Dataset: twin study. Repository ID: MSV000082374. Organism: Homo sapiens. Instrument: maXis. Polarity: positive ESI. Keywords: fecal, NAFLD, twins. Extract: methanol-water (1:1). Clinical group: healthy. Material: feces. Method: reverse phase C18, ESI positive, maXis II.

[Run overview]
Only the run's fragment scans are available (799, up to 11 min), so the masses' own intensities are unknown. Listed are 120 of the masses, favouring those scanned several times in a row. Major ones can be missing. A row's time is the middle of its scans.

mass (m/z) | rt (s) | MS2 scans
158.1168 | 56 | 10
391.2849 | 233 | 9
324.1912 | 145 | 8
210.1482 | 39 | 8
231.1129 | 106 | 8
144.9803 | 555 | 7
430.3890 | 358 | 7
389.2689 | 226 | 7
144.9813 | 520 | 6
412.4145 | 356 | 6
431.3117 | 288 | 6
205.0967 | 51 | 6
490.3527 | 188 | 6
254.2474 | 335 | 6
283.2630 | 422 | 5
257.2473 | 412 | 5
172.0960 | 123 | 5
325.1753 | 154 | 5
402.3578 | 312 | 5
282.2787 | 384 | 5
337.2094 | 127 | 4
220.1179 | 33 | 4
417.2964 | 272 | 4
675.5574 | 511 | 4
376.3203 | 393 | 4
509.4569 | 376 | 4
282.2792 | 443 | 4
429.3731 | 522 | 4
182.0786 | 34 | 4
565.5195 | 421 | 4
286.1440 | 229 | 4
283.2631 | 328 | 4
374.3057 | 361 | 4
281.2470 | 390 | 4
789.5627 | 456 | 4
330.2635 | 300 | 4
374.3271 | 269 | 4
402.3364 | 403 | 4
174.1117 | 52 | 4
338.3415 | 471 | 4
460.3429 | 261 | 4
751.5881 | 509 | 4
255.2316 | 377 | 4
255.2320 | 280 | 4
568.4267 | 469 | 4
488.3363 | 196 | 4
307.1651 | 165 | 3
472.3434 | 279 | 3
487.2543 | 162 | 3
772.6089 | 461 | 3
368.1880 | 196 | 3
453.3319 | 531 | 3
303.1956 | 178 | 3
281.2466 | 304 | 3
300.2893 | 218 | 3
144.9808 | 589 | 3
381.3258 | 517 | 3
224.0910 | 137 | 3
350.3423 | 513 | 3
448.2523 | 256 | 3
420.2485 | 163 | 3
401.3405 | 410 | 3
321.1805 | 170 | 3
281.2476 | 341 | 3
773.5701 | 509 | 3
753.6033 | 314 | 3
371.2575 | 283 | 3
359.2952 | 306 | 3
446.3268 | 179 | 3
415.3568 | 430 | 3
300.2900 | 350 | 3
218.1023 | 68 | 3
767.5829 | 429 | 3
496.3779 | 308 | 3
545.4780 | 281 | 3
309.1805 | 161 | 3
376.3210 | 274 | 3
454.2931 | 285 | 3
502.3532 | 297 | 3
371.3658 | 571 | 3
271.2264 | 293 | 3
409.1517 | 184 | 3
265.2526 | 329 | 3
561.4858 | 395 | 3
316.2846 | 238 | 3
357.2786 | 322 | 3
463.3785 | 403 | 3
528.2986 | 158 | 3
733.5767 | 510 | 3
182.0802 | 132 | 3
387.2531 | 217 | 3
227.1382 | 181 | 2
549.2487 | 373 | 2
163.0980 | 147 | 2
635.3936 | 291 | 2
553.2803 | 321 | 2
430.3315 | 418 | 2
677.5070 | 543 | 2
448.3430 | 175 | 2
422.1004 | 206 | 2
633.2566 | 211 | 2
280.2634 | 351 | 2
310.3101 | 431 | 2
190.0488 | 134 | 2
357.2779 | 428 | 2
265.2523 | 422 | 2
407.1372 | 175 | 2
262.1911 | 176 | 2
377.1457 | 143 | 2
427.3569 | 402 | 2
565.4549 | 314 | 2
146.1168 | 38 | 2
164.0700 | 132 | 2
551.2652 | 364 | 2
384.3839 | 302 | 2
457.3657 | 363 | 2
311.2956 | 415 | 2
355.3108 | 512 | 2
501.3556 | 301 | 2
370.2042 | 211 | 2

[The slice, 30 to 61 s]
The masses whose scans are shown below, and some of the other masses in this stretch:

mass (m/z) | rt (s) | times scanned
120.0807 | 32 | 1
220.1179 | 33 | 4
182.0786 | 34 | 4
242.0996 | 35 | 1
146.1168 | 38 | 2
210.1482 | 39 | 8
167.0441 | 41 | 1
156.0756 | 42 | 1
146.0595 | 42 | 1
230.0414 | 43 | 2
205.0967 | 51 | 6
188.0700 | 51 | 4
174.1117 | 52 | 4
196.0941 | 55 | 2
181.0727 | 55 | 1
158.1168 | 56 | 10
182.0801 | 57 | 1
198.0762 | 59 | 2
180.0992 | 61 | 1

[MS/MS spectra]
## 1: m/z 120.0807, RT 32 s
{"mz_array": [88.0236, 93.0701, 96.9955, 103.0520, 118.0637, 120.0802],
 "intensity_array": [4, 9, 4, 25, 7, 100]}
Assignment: Composition C8H10N+; not identified further.

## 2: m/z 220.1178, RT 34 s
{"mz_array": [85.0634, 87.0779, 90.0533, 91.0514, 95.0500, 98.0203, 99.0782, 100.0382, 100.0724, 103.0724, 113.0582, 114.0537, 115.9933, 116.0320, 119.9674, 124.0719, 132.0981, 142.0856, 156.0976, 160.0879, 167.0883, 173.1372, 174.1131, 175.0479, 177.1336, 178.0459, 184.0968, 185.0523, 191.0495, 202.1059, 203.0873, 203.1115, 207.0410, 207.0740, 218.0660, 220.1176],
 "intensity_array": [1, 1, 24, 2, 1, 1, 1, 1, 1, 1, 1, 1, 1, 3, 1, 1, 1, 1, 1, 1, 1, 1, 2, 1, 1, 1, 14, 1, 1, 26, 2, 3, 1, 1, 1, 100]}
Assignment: Likely pantothenic acid, CC(C)(CO)C(O)C(=O)NCCC(=O)O (C9H17NO5, [M+H]+). A better scan would help confirm this.
Structure candidates for C9H17NO5 [M+H]+, most likely first: pantothenic acid, CC(C)(CO)C(O)C(=O)NCCC(=O)O (0.87) | something else (0.13)
Assigned peaks: 220.1176: C9H18NO5+ (precursor) | 202.1059: C9H16NO4+ loss of H2O | 184.0968: C9H14NO3+ loss of 2 H2O | 142.0856: C7H12NO2+ loss of C2H6O3 | 113.0582: C6H9O2+

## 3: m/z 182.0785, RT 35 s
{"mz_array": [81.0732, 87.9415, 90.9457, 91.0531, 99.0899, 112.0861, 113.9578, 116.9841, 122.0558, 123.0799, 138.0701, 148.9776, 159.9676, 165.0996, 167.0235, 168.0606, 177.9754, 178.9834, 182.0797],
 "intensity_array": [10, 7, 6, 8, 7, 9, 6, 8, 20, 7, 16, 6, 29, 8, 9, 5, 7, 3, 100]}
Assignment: By mass alone: 112.0861 C5H10N3+, 91.0531 C7H7+. No formula scored well. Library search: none.

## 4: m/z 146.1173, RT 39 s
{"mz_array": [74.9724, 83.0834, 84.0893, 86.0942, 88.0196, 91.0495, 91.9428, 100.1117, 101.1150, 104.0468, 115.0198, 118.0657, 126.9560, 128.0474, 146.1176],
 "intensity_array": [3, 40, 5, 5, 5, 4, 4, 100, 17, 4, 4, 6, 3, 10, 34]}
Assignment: Composition C7H16NO2+; not identified further. Class: Carboxylic acids and derivatives. A better scan would help confirm this.
Assigned peaks: 146.1176: C7H16NO2+ (precursor) | 100.1117: C6H14N+ loss of CH2O2

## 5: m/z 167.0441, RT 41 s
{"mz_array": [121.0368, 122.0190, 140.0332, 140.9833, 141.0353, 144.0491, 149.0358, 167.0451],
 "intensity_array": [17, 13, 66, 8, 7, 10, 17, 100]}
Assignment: Ion formula probably C7H7N2O3+. A better scan would help confirm this.

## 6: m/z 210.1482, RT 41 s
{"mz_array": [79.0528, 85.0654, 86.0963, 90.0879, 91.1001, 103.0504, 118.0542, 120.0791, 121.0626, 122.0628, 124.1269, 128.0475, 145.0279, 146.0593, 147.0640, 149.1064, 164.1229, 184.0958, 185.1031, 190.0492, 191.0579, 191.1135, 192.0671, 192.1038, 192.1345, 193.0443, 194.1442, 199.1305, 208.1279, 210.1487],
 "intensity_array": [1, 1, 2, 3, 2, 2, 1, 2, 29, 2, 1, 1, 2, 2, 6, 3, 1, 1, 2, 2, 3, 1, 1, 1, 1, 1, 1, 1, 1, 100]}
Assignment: Ion formula probably C12H20NO2+.

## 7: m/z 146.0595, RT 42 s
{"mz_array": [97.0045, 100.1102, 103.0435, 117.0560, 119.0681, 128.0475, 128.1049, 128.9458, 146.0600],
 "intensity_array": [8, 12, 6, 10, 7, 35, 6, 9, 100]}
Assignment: Ion formula probably C9H8NO+.

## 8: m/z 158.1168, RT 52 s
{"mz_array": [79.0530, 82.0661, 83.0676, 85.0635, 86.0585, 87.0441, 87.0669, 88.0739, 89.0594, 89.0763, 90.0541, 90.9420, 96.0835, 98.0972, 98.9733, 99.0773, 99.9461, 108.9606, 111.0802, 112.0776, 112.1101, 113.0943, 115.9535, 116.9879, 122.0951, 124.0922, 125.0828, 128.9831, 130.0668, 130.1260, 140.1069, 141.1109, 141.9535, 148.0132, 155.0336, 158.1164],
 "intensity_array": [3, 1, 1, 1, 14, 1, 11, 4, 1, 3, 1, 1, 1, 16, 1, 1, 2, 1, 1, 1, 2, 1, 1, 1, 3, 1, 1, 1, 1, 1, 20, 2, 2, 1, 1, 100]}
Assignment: Composition C8H16NO2+; not identified further. A better scan would help confirm this.

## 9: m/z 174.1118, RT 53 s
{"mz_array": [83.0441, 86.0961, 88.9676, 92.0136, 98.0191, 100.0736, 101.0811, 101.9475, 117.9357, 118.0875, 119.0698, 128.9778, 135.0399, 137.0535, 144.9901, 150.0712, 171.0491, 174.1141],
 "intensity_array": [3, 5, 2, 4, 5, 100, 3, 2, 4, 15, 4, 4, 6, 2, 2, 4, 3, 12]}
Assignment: Ion formula probably C8H16NO3+. Much of the strong signal is not assigned to this ion.

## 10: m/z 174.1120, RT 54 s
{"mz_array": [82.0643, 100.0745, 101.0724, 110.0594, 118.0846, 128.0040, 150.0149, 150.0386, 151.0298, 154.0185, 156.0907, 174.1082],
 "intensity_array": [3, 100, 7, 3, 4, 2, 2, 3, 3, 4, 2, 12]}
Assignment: Ion C8H16NO3+, likely [M+H]+ of C8H15NO3; structure open. A better scan would help confirm this.
Assigned peaks: 100.0745: C5H10NO+ loss of C3H6O2

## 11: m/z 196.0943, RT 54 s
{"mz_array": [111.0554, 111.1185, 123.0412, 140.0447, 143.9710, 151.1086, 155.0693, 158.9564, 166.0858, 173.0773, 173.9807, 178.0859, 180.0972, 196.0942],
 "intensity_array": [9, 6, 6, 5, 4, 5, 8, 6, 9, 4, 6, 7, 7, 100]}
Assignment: Comes out with scan 10, and the two masses fit one molecule, C8H15NO3, as [M+H]+ there and [M+Na]+ here. The ion is then C8H15NNaO3+.

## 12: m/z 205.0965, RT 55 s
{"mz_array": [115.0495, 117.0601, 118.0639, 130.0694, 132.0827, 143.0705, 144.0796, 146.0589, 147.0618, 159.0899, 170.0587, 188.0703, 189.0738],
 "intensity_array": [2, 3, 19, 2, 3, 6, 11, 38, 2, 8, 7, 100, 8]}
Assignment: [M+H]+, C11H12N2O2, NC(Cc1c[nH]c2ccccc12)C(=O)O, Tryptophan [level 2] The isomer O=C(O)CNCc1c[nH]c2ccccc12 fits about as well.
Assigned peaks: 188.0703: C11H10NO2+ loss of NH3 | 170.0587: C11H8NO+ loss of H2O + NH3 | 159.0899: C10H11N2+ loss of CH2O2 | 146.0589: C9H8NO+ loss of C2H5NO | 144.0796: C10H10N+ loss of CH3NO2 | 118.0639: C8H8N+ loss of C3H5NO2 | 115.0495: C4H7N2O2+ loss of C7H6

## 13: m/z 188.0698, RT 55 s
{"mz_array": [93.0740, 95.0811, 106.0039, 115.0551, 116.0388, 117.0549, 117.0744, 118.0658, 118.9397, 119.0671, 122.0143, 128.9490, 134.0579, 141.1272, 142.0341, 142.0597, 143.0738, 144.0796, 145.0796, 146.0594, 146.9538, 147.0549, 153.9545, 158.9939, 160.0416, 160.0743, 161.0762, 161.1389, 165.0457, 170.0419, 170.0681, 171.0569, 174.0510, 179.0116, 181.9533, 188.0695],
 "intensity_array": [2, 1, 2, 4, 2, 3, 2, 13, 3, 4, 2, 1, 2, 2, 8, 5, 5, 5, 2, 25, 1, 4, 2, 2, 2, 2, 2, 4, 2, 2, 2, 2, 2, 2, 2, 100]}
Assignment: Appears at about the same time as scan 12, and the two masses fit one molecule, C11H12N2O2, as [M+H]+ there and [M+H-NH3]+ here. So this ion is probably C11H10NO2+.

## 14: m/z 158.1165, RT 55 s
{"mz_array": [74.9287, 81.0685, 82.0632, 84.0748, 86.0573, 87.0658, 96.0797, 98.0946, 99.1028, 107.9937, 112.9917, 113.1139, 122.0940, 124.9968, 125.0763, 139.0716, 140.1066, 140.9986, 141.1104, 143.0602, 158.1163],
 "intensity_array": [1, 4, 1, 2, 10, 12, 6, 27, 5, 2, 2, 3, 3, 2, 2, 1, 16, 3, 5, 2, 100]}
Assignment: Composition C8H16NO2+; not identified further. A better scan would help confirm this.

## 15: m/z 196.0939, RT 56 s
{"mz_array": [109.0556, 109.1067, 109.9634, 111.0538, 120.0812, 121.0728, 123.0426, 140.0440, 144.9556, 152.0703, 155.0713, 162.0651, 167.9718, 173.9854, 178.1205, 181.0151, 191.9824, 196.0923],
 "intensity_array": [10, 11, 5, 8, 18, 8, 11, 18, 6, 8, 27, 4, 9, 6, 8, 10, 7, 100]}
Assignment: Elutes with scan 10, and together they fit one molecule, C8H15NO3, as [M+H]+ there and [M+Na]+ here. The ion is then C8H15NNaO3+.

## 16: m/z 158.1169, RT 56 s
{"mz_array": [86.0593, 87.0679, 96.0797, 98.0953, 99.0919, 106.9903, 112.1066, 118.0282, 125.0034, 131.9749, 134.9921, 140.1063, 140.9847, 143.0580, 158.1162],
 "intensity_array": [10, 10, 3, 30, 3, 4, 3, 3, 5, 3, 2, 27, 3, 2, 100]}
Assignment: Ion C8H16NO2+, likely [M+H]+ of C8H15NO2; structure open.
Assigned peaks: 158.1162: C8H16NO2+ (precursor) | 140.1063: C8H14NO+ loss of H2O | 98.0953: C6H12N+ loss of C2H4O2 | 96.0797: C6H10N+ loss of C2H6O2 | 86.0593: C4H8NO+ loss of C4H8O

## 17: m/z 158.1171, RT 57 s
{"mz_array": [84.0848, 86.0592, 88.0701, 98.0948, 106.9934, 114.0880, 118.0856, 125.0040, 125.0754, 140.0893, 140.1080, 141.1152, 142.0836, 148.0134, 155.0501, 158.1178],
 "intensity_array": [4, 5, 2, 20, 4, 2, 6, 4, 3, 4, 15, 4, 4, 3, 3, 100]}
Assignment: Ion C8H16NO2+, likely [M+H]+ of C8H15NO2; structure open.

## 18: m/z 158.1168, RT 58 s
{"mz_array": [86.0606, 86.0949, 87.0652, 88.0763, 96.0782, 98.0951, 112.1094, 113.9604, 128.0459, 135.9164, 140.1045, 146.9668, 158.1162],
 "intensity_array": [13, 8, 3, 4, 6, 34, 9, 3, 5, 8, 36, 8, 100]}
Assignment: Composition C8H16NO2+; not identified further. A better scan would help confirm this.

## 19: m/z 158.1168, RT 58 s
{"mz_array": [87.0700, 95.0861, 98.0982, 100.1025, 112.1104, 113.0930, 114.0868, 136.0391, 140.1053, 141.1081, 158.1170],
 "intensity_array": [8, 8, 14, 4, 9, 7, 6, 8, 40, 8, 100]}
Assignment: Ion formula probably C8H16NO2+.

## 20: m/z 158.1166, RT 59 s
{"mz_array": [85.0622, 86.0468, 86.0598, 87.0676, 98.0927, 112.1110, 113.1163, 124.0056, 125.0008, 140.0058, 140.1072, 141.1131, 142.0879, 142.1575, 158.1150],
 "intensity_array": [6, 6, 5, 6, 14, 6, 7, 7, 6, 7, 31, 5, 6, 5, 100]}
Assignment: Losses from the precursor: CH2O2 to 112.1110. By mass alone: 112.1110 C7H14N+, 86.0598 C4H8NO+. No formula scored well. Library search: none.

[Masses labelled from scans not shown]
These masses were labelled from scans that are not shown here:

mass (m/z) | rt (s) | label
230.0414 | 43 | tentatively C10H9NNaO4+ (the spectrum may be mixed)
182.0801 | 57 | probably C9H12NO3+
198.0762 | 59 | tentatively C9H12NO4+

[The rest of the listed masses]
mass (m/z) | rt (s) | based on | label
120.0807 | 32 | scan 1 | probably C8H10N+
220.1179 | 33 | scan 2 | likely pantothenic acid, C9H17NO5 [M+H]+
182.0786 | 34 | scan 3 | no label
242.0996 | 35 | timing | probably [M+Na]+ of the molecule that gives 220.1179 (likely pantothenic acid)
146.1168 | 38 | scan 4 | probably C7H16NO2+
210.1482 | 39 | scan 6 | tentatively C12H20NO2+
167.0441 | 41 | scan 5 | tentatively C7H7N2O3+
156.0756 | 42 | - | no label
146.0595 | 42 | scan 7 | tentatively C9H8NO+
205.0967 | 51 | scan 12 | putatively Tryptophan or an isomer, C11H12N2O2 [M+H]+
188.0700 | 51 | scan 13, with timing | probably [M+H-NH3]+ of the molecule that gives 205.0967 (putatively Tryptophan or an isomer)
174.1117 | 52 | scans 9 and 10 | probably C8H15NO3 [M+H]+
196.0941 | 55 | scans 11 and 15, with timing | probably [M+Na]+ of the molecule that gives 174.1117 (C8H15NO3)
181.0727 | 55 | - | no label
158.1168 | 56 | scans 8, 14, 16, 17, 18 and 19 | probably C8H15NO2 [M+H]+
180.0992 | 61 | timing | probably [M+Na]+ of the molecule that gives 158.1168 (C8H15NO2)

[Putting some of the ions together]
- At 33 s, 2 masses probably come from one molecule, likely pantothenic acid (C9H17NO5): 220.1179 [M+H]+ and 242.0996 [M+Na]+.
- At 51 s, 2 masses probably come from one molecule, putatively Tryptophan or an isomer (C11H12N2O2): 205.0967 [M+H]+ and 188.0700 [M+H-NH3]+.
- At 52 s, 2 masses probably come from one molecule, C8H15NO3: 174.1117 [M+H]+ and 196.0941 [M+Na]+.
- At 56 s, 2 masses probably come from one molecule, C8H15NO2: 158.1168 [M+H]+ and 180.0992 [M+Na]+.